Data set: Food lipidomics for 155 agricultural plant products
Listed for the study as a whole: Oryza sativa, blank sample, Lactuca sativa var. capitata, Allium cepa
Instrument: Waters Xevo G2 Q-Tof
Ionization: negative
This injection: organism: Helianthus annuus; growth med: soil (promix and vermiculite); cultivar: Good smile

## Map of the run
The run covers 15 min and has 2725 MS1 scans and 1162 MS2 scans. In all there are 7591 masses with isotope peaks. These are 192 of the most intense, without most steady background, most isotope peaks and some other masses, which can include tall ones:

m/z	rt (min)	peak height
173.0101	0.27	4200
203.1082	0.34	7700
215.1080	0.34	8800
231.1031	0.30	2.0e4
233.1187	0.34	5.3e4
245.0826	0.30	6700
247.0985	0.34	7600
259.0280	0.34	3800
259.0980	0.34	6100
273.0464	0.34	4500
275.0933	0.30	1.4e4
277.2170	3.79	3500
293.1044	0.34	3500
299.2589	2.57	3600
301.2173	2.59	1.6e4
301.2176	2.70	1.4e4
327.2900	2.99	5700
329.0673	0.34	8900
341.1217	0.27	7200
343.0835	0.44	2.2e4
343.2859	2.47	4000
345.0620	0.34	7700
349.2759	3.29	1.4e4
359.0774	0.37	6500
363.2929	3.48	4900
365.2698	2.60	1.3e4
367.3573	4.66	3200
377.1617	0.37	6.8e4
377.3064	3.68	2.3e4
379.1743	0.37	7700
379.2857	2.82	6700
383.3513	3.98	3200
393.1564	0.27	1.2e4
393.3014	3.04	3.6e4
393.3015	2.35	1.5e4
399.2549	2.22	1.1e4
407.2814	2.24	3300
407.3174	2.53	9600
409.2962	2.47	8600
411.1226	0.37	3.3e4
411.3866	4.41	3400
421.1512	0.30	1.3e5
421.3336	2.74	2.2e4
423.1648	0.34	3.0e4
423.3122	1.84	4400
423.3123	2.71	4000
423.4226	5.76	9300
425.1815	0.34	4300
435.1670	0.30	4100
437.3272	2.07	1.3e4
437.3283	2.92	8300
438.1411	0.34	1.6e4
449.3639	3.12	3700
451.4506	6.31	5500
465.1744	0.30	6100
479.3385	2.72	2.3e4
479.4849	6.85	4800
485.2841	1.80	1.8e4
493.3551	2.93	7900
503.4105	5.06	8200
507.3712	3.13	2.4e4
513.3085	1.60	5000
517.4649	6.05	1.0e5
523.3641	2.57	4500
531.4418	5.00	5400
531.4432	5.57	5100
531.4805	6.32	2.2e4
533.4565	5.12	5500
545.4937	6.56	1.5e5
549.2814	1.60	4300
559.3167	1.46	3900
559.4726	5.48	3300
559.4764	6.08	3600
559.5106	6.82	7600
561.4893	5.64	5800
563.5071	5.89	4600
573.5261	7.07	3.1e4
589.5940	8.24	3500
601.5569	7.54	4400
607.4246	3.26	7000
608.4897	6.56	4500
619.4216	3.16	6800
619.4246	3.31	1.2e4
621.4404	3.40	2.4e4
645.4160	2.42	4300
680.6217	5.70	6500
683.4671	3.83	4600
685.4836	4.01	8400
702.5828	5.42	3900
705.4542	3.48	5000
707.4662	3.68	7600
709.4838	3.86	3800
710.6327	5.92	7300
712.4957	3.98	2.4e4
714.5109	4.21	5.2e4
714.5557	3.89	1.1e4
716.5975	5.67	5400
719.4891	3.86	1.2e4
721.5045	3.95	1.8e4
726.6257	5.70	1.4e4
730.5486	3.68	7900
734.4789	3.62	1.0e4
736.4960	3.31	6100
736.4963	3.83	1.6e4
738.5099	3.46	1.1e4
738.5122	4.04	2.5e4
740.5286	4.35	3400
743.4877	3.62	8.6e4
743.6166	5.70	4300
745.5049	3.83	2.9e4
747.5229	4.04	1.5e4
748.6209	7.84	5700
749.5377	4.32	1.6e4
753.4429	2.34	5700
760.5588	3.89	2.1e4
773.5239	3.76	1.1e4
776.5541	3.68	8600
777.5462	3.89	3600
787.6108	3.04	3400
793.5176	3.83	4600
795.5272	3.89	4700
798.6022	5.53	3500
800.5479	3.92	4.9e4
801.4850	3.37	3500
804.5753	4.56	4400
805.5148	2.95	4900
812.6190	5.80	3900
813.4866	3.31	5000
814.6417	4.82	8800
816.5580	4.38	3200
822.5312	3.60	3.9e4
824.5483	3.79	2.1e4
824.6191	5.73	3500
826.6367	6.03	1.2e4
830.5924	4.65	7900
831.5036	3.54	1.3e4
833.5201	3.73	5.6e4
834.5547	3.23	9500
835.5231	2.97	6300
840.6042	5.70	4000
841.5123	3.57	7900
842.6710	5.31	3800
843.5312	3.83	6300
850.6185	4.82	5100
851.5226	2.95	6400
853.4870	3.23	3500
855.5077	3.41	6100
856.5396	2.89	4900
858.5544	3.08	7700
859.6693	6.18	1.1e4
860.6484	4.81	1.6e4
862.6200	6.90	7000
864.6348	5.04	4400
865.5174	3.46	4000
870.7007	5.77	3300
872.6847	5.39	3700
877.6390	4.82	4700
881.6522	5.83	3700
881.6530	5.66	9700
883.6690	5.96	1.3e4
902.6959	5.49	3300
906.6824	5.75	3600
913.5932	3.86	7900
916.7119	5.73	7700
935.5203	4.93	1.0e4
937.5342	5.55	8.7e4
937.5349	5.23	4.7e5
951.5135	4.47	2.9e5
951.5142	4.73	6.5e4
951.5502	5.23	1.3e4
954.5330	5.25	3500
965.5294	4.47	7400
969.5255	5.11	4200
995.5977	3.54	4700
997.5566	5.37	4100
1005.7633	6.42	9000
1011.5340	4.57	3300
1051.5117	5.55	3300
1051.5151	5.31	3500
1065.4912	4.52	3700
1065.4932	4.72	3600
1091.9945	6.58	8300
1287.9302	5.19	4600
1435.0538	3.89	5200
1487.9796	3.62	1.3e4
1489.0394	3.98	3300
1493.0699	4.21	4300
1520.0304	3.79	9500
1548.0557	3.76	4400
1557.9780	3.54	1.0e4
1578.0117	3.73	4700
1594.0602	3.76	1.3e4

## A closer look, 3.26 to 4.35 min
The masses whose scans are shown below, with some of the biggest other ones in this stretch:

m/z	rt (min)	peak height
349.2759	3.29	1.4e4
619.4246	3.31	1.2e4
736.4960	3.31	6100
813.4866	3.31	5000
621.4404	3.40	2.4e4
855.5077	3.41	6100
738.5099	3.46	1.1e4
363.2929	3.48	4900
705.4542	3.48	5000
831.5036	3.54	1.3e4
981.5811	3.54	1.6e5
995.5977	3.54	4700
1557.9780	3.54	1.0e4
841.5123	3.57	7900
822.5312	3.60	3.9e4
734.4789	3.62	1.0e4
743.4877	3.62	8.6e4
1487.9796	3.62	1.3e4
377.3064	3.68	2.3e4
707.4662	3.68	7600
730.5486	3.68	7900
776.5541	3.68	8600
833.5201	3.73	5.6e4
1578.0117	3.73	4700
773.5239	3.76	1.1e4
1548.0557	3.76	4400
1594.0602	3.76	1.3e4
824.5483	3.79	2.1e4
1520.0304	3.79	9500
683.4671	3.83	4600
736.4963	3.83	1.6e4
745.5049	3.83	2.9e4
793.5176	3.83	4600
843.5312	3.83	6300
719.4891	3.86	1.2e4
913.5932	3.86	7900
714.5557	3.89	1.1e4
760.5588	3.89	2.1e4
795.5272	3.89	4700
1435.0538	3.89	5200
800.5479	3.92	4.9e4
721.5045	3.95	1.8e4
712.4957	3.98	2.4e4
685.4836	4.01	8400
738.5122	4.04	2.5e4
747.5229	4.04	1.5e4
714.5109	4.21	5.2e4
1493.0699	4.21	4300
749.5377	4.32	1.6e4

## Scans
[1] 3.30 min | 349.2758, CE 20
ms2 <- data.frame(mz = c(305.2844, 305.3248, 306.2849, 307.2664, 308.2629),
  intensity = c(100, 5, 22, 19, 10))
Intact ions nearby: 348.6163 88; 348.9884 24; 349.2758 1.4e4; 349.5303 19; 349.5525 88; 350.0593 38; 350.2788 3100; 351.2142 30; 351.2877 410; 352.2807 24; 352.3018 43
Ion C22H37O3-, likely [M-H]- of C22H38O3; structure open. This scan alone may not settle the call.
Structure candidates for C22H38O3 [M-H]-, most likely first:
  4-hydroxy-6-heptadecylpyran-2-one, CCCCCCCCCCCCCCCCCc1cc(O)cc(=O)o1, p=0.15
  not listed, p=0.85
Peak formulas, by exact mass:
  305.2844 = C21H37O- loss of CO2
  307.2664 = C20H35O2- loss of C2H2O

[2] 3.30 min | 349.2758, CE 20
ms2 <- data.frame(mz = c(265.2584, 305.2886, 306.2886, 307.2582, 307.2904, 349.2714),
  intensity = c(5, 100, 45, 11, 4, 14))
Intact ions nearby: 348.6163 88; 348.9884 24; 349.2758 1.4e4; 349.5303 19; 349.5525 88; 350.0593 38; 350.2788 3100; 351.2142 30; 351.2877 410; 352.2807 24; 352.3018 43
Composition C22H37O3-; not identified further. This scan alone may not settle the call.

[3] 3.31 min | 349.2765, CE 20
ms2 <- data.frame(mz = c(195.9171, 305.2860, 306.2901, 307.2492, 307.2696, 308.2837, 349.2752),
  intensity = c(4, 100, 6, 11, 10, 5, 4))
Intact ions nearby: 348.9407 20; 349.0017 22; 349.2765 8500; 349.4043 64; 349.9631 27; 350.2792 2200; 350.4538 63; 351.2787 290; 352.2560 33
Ion C22H37O3-, likely [M-H]- of C22H38O3; structure open. This scan alone may not settle the call.
Structure candidates for C22H38O3 [M-H]-, most likely first:
  4-hydroxy-6-heptadecylpyran-2-one, CCCCCCCCCCCCCCCCCc1cc(O)cc(=O)o1, p=0.15
  not listed, p=0.85
Peak formulas, by exact mass:
  305.2860 = C21H37O- loss of CO2
  349.2752 = precursor

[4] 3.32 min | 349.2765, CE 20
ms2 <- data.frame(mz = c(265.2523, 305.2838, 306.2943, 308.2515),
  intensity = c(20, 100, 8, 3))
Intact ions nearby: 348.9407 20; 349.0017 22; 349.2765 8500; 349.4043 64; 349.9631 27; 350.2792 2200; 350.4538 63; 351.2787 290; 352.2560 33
Ion C22H37O3-, likely [M-H]- of C22H38O3; structure open.
Structure candidates for C22H38O3 [M-H]-, most likely first:
  4-hydroxy-6-heptadecylpyran-2-one, CCCCCCCCCCCCCCCCCc1cc(O)cc(=O)o1, p=0.18
  not listed, p=0.82
Peak formulas, by exact mass:
  265.2523 = C18H33O- loss of C4H4O2
  305.2838 = C21H37O- loss of CO2

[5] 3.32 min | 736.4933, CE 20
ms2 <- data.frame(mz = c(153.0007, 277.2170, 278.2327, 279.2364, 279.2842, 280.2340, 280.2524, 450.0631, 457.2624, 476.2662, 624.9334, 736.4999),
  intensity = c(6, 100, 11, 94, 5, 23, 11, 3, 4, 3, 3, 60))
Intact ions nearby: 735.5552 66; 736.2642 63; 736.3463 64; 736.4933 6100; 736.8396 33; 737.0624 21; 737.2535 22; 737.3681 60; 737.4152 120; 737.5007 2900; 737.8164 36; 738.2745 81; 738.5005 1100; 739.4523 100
Lipid *NCCOP(=O)(O)OCC(O)CO* with * = 2 chains, 36:5 in total (C41H72NO8P, [M-H]-), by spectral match. Alternative with the same formula: PE 36:5.
Peak formulas, by exact mass:
  277.2170 = C18H29O2-
  736.4999 = precursor

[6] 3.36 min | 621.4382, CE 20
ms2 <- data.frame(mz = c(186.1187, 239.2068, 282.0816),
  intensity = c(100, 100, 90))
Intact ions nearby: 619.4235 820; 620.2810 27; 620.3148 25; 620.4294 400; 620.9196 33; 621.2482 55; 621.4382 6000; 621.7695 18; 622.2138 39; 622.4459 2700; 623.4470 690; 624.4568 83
Tentative composition C36H61O8-. This scan alone may not settle the call. Some main peaks are unassigned, so the spectrum may be mixed.

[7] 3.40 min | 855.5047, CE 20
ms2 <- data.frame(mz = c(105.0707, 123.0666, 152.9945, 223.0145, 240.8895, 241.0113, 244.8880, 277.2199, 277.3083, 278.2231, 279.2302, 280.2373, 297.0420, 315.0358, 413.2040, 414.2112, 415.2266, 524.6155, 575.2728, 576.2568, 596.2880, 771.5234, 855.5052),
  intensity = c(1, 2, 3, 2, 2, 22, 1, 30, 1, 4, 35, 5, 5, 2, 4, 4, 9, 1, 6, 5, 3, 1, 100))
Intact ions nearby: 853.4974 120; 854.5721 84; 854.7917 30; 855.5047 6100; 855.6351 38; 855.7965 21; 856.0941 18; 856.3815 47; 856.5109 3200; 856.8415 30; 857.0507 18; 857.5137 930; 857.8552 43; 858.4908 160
phosphatidylinositol; PI 18:2_18:3; C45H77O13P; [M-H]-. Double-bond positions are not determined.
Peak formulas, by exact mass:
  105.0707 = C8H9-
  123.0666 = C4H11O4-
  152.9945 = C3H6O5P-
  223.0145 = C10H8O4P-
  241.0113 = C6H10O8P-
  279.2302 = C18H31O2-
  297.0420 = C16H9O6-
  855.5052 = precursor

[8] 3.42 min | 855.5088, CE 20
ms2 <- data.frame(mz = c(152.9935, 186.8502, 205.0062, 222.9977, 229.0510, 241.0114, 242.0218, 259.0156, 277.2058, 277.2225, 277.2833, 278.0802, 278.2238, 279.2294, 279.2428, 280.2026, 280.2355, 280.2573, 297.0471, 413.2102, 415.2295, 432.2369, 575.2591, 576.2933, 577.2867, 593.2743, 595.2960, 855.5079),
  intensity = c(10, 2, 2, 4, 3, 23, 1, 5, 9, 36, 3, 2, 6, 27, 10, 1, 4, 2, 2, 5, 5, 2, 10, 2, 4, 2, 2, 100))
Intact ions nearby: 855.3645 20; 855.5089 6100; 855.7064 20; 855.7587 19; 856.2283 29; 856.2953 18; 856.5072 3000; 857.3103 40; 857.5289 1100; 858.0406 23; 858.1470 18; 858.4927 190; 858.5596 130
Composition C45H76O13P-; not identified further. This scan alone may not settle the call.

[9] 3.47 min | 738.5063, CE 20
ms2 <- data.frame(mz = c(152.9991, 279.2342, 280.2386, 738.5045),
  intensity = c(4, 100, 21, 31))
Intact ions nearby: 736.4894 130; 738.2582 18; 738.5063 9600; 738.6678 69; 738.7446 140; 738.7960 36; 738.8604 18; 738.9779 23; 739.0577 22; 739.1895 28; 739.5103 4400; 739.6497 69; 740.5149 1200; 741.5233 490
Ion C41H73NO8P-, likely [M-H]- of C41H74NO8P; structure open. Likely class: Glycerophospholipids.
Peak formulas, by exact mass:
  279.2342 = C18H31O2-
  738.5045 = precursor

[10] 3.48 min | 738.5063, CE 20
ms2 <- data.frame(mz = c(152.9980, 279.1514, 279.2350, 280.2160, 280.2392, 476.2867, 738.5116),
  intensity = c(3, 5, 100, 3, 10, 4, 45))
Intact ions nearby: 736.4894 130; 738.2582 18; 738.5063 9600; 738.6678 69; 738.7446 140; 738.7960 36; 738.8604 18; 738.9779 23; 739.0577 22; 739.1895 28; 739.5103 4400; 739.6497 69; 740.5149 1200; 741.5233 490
Ion C41H73NO8P-, likely [M-H]- of C41H74NO8P; structure open. Likely class: Glycerophospholipids.
Peak formulas, by exact mass:
  279.2350 = C18H31O2-
  738.5116 = precursor

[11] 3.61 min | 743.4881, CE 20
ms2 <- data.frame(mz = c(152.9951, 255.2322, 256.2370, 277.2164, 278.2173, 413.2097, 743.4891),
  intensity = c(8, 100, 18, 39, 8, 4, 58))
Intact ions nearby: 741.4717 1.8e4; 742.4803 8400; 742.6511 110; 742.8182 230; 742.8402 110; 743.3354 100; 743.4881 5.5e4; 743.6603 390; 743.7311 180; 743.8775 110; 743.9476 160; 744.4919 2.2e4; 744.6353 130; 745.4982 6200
Level 3: PG 16:0_18:3 | C40H73O10P | [M-H]-.
Peak formulas, by exact mass:
  152.9951 = C3H6O5P-
  255.2322 = C16H31O2-
  277.2164 = C18H29O2-
  743.4891 = precursor

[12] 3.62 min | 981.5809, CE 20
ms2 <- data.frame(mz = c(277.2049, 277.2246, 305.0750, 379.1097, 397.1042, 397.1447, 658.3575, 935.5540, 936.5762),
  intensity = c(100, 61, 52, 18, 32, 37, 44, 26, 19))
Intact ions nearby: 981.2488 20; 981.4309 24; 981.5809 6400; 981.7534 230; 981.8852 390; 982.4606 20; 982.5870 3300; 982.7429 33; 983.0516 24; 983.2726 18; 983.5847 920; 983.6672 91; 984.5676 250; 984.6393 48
Tentative composition C52H86O15P-. This scan alone may not settle the call.

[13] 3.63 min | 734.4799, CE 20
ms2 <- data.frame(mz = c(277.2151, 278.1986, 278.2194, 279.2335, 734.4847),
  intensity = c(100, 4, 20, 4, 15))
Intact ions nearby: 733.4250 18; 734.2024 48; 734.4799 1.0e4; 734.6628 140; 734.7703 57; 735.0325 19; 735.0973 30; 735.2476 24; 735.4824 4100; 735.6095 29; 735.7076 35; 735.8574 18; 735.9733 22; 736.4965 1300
phosphatidylethanolamine; PE 18:3_18:3; C41H70NO8P; [M-H]-.
Peak formulas, by exact mass:
  277.2151 = C18H29O2-
  279.2335 = C18H31O2-

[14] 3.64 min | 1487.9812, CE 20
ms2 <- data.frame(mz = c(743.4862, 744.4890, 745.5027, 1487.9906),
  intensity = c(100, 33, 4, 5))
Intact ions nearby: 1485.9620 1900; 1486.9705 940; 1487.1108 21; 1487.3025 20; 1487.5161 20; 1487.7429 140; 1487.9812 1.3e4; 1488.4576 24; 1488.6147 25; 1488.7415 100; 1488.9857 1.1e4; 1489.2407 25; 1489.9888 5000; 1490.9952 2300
Elutes with scan 11, and together they fit one molecule, C40H73O10P, as [M-H]- there and [2M-H]- here. The ion is then C80H145O20P2-.

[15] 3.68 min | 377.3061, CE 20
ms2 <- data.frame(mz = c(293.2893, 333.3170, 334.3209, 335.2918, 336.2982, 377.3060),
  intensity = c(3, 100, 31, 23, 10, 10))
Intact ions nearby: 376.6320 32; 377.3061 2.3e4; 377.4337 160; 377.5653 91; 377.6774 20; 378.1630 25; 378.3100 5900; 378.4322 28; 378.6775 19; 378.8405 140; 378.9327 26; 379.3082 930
Tentatively 4-hydroxy-6-nonadecylpyran-2-one, CCCCCCCCCCCCCCCCCCCc1cc(O)cc(=O)o1 or a related isomer (C24H42O3, [M-H]-). Likely class: Pyrans. This scan alone may not settle the call.
Structure candidates for C24H42O3 [M-H]-, most likely first:
  4-hydroxy-6-nonadecylpyran-2-one, CCCCCCCCCCCCCCCCCCCc1cc(O)cc(=O)o1, p=0.40
  not listed, p=0.60
Peak formulas, by exact mass:
  333.3170 = C23H41O- loss of CO2
  377.3060 = precursor

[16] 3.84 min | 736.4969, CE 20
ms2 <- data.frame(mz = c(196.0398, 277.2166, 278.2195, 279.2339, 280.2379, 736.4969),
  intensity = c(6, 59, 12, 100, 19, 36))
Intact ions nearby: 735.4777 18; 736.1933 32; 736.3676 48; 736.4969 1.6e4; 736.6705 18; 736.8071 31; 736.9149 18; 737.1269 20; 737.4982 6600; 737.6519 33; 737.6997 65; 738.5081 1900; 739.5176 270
phosphatidylethanolamine; PE 18:2_18:3; C41H72NO8P; [M-H]-.
Peak formulas, by exact mass:
  277.2166 = C18H29O2-
  279.2339 = C18H31O2-
  736.4969 = precursor

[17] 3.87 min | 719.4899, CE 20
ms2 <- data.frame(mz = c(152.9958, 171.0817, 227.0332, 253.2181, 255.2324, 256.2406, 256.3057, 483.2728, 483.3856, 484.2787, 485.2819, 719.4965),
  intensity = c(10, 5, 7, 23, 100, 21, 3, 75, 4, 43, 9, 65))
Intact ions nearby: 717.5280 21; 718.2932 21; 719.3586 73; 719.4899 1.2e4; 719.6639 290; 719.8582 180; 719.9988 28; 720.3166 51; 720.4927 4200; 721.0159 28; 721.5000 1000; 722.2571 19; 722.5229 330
phosphatidylglycerol (or its isomer BMP); PG 16:0_16:1; C38H73O10P; [M-H]-. Chain lengths come from the fragments; sn-positions and double-bond positions are open.
Peak formulas, by exact mass:
  152.9958 = C3H6O5P-
  171.0817 = C12H11O-
  253.2181 = C16H29O2-
  255.2324 = C16H31O2-
  483.2728 = C22H44O9P-

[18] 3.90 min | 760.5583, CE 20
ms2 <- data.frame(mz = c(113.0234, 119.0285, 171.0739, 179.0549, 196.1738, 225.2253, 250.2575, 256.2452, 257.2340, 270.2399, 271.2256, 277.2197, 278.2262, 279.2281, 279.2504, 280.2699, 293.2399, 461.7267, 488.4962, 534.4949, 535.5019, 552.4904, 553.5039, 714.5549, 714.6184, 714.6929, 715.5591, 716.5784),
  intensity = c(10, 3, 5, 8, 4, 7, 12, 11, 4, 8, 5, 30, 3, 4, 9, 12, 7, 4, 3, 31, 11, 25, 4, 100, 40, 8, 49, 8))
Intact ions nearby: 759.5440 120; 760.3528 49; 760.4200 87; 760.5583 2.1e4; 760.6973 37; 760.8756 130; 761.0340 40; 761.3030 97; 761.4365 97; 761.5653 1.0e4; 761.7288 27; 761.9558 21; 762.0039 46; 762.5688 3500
Composition C41H78NO11-; not identified further.
Peak formulas, by exact mass:
  113.0234 = C5H5O3-
  179.0549 = C6H11O6-
  271.2256 = C16H31O3-
  714.5549 = C40H76NO9- loss of CH2O2

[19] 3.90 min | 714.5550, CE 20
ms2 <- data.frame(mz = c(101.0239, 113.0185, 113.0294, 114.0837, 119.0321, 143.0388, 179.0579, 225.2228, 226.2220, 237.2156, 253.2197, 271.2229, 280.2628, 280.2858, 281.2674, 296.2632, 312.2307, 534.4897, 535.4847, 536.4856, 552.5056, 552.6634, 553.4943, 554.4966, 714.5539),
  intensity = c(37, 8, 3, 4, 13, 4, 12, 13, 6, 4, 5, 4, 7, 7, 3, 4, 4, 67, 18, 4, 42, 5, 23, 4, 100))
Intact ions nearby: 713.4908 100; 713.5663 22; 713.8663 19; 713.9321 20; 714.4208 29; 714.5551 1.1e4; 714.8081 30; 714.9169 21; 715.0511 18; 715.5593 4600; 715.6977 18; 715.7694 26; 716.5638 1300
Elutes with scan 18, and together they fit one molecule, C40H77NO9, as [M+HCOO]- there and [M-H]- here. The ion is then C40H76NO9-.
Peak formulas, by exact mass:
  101.0239 = C4H5O3-
  225.2228 = C15H29O-
  280.2628 = C18H34NO-
  534.4897 = C34H64NO3-
  535.4847 = C38H63O-
  553.4943 = C38H65O2-
  714.5539 = precursor

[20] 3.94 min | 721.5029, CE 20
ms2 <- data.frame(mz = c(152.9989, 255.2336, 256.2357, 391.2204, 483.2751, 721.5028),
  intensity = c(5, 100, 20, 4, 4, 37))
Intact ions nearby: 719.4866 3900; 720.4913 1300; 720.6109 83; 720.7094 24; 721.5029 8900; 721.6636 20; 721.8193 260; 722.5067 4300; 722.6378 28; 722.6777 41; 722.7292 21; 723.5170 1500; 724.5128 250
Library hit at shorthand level: PG 16:0_16:0 | C38H75O10P | [M-H]-. Compound class: phosphatidylglycerol (or its isomer BMP).
Peak formulas, by exact mass:
  255.2336 = C16H31O2-
  483.2751 = C22H44O9P-
  721.5028 = precursor

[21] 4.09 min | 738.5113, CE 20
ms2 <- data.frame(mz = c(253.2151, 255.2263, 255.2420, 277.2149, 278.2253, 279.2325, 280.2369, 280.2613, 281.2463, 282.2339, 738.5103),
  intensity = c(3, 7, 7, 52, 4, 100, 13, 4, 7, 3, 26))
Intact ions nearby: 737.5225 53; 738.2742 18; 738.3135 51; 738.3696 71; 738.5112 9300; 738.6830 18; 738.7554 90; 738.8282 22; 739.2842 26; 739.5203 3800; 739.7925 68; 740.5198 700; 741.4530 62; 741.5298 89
Ion C41H73NO8P-, likely [M-H]- of C41H74NO8P; structure open. Likely class: Glycerophospholipids.
Peak formulas, by exact mass:
  277.2149 = C18H29O2-
  279.2325 = C18H31O2-
  281.2463 = C18H33O2-
  738.5103 = precursor

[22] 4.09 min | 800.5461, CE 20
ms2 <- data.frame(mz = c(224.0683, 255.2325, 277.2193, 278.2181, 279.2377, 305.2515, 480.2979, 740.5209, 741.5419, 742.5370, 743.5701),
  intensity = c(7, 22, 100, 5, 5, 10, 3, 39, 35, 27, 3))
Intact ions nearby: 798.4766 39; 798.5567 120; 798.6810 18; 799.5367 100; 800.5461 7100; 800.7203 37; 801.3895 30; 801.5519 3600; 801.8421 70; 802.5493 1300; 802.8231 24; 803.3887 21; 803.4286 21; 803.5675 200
Lipid: PC 16:0_18:3 (C42H78NO8P, [M+HCOO]-).
Peak formulas, by exact mass:
  224.0683 = C7H15NO5P-
  255.2325 = C16H31O2-
  277.2193 = C18H29O2-
  740.5209 = C41H75NO8P- loss of C2H4O2
  741.5419 = C42H78O8P- loss of CHNO2
  742.5370 = C41H77NO8P- loss of C2H2O2

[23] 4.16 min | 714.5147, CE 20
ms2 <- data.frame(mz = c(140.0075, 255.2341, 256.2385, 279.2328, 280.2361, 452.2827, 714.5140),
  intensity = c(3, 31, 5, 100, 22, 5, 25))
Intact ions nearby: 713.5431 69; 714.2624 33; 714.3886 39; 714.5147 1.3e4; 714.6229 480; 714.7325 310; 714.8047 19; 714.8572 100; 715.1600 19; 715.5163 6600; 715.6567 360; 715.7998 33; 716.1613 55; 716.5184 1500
Ion C39H73NO8P-, likely [M-H]- of C39H74NO8P; structure open. Likely class: Glycerophospholipids.
Peak formulas, by exact mass:
  255.2341 = C16H31O2-
  279.2328 = C18H31O2-
  714.5140 = precursor

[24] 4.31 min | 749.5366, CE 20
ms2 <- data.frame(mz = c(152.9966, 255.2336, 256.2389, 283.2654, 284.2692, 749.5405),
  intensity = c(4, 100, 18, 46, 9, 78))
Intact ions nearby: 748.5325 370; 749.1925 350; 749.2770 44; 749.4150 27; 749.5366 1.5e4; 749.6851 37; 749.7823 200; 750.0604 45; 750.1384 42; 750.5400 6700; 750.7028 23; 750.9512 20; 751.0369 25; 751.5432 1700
[M-H]- of PG 16:0_18:0, C40H79O10P (rule-based lipid annotation).
Peak formulas, by exact mass:
  255.2336 = C16H31O2-
  283.2654 = C18H35O2-
  749.5405 = precursor

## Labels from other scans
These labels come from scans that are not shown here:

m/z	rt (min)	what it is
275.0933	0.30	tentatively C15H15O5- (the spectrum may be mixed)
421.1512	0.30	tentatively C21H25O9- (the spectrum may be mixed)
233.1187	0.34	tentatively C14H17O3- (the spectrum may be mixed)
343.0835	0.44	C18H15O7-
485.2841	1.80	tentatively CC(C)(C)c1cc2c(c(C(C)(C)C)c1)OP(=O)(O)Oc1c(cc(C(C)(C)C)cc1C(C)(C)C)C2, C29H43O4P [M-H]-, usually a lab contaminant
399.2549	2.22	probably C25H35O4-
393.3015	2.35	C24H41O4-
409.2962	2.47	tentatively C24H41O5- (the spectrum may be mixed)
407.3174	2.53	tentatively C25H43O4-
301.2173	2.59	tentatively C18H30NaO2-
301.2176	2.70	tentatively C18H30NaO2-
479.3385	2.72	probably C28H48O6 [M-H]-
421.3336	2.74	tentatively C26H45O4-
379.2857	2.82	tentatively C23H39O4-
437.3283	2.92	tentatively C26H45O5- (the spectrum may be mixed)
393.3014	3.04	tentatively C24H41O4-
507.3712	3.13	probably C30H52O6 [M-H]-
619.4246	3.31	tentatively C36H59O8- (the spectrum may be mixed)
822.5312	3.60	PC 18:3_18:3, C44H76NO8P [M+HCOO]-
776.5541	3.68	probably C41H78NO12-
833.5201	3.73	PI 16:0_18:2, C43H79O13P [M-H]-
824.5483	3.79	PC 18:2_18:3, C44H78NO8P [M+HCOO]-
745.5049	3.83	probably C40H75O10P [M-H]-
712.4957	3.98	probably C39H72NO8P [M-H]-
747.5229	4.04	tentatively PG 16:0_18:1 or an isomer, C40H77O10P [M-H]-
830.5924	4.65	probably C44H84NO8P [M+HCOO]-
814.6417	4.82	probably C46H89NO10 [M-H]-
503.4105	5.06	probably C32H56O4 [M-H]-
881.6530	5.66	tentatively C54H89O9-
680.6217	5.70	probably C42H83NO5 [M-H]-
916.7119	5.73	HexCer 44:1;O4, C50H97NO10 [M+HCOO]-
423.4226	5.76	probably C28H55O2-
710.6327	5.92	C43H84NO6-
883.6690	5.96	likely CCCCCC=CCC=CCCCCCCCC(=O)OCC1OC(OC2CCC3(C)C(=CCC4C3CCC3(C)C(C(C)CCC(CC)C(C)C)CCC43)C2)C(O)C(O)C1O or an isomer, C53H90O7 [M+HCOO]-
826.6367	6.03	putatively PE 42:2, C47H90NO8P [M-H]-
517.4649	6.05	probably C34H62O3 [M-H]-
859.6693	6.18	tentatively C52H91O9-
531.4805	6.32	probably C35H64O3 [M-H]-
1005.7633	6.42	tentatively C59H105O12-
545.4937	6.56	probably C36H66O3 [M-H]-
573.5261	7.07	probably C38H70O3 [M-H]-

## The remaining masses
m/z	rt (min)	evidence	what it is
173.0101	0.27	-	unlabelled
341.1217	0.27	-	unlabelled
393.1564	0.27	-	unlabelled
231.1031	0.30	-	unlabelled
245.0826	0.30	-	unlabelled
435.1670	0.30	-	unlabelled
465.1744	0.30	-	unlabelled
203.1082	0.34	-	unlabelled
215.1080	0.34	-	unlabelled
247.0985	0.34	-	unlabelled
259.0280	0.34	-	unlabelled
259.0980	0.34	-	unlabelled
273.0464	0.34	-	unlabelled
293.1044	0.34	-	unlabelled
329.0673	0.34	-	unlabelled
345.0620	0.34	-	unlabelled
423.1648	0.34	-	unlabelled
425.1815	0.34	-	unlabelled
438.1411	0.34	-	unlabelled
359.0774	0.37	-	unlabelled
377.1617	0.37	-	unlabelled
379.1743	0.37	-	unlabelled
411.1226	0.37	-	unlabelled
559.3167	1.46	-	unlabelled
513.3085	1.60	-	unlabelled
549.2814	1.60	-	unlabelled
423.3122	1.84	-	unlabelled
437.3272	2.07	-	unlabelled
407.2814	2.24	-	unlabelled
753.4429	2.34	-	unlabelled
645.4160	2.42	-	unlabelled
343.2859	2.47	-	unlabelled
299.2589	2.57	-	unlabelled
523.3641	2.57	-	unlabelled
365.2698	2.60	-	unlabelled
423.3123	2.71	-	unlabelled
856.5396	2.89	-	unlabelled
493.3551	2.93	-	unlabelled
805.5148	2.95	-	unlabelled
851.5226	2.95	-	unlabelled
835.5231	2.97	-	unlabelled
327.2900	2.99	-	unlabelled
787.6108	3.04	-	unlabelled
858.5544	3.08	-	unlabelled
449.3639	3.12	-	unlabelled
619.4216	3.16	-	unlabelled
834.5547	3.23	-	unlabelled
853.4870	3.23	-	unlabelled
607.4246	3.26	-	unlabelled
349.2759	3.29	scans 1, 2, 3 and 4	probably C22H38O3 [M-H]-
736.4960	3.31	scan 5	probably C41H72NO8P [M-H]-
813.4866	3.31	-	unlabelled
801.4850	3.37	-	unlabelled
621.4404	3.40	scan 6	tentatively C36H61O8- (the spectrum may be mixed)
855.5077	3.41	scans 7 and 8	PI 18:2_18:3, C45H77O13P [M-H]-
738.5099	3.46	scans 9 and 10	probably C41H74NO8P [M-H]-
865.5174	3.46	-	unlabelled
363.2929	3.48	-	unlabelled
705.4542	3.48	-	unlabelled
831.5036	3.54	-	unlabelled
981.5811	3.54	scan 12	tentatively C52H86O15P-
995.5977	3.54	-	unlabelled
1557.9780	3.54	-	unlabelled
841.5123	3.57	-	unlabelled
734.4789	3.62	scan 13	PE 18:3_18:3, C41H70NO8P [M-H]-
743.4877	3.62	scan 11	PG 16:0_18:3 or its isomer BMP, C40H73O10P [M-H]-
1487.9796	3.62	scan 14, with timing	probably [2M-H]- of the molecule that gives 743.4877 (PG 16:0_18:3 or its isomer BMP)
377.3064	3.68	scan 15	tentatively 4-hydroxy-6-nonadecylpyran-2-one or an isomer, C24H42O3 [M-H]-
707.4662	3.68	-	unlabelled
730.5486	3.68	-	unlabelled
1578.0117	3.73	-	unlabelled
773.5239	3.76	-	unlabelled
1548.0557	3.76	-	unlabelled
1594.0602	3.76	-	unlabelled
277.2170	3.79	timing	probably an in-source fragment of the molecule that gives 736.4963 (PE 18:2_18:3)
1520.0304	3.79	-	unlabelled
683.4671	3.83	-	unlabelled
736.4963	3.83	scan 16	PE 18:2_18:3, C41H72NO8P [M-H]-
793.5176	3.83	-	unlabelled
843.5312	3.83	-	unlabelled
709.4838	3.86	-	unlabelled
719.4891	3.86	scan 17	PG 16:0_16:1 or its isomer BMP, C38H73O10P [M-H]-
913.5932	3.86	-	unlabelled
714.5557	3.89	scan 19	probably C40H77NO9 [M-H]-
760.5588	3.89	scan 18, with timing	probably [M+HCOO]- of the molecule that gives 714.5557 (C40H77NO9)
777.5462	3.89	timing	probably [M+NO3]- of the molecule that gives 714.5557 (C40H77NO9)
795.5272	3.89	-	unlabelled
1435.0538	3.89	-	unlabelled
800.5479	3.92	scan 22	PC 16:0_18:3, C42H78NO8P [M+HCOO]-
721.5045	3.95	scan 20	putatively PG 16:0_16:0 or its isomer BMP, C38H75O10P [M-H]-
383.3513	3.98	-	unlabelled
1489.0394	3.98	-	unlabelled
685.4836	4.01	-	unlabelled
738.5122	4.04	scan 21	probably C41H74NO8P [M-H]-
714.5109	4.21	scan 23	probably C39H74NO8P [M-H]-
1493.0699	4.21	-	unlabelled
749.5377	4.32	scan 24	PG 16:0_18:0 or its isomer BMP, C40H79O10P [M-H]-
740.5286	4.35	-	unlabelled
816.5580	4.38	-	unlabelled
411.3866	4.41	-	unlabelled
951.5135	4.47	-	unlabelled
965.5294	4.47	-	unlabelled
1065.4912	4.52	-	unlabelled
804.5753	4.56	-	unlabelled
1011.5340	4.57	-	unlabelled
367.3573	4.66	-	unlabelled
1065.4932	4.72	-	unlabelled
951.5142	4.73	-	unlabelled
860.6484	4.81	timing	probably [M+HCOO]- of the molecule that gives 814.6417 (C46H89NO10)
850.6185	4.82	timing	probably [M+Cl]- of the molecule that gives 814.6417 (C46H89NO10)
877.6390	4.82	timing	probably [M+NO3]- of the molecule that gives 814.6417 (C46H89NO10)
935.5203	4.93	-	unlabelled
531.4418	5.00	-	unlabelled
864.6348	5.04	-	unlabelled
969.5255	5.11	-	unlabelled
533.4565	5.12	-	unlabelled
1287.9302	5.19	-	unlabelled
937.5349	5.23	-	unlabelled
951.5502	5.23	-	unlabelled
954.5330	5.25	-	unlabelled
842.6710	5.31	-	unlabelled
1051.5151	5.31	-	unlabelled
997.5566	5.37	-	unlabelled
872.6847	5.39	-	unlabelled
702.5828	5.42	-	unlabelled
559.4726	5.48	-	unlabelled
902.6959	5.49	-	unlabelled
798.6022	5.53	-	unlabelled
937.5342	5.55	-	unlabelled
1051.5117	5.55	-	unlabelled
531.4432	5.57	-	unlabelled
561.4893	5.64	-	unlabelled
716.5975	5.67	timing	probably [M+Cl]- of the molecule that gives 680.6217 (C42H83NO5)
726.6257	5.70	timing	probably [M+HCOO]- of the molecule that gives 680.6217 (C42H83NO5)
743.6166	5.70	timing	probably [M+NO3]- of the molecule that gives 680.6217 (C42H83NO5)
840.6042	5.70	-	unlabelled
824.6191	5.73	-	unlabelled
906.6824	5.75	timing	probably [M+Cl]- of the molecule that gives 916.7119 (HexCer 44:1;O4)
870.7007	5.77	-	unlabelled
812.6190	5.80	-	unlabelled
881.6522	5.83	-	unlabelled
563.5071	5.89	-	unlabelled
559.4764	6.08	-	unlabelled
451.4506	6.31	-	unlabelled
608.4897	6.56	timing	probably [M+NO3]- of the molecule that gives 545.4937 (C36H66O3)
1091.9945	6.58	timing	probably [2M-H]- of the molecule that gives 545.4937 (C36H66O3)
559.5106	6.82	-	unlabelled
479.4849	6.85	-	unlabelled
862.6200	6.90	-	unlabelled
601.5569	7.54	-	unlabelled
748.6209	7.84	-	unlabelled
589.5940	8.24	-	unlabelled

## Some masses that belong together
- At 3.62 min, 2 masses probably come from one molecule, PG 16:0_18:3 or its isomer BMP (C40H73O10P): 743.4877 [M-H]- and 1487.9796 [2M-H]-.
- At 3.83 min, 2 masses probably come from one molecule, PE 18:2_18:3 (C41H72NO8P): 736.4963 [M-H]- and 277.2170 fragment.
- At 3.89 min, 3 masses probably come from one molecule, C40H77NO9: 714.5557 [M-H]-, 760.5588 [M+HCOO]- and 777.5462 [M+NO3]-.
- At 4.82 min, 4 masses probably come from one molecule, C46H89NO10: 814.6417 [M-H]-, 860.6484 [M+HCOO]-, 850.6185 [M+Cl]- and 877.6390 [M+NO3]-.
- At 5.70 min, 4 masses probably come from one molecule, C42H83NO5: 680.6217 [M-H]-, 726.6257 [M+HCOO]-, 716.5975 [M+Cl]- and 743.6166 [M+NO3]-.
- At 5.73 min, 2 masses probably come from one molecule, HexCer 44:1;O4 (C50H97NO10): 916.7119 [M+HCOO]- and 906.6824 [M+Cl]-.
- At 6.56 min, 3 masses probably come from one molecule, C36H66O3: 545.4937 [M-H]-, 608.4897 [M+NO3]- and 1091.9945 [2M-H]-.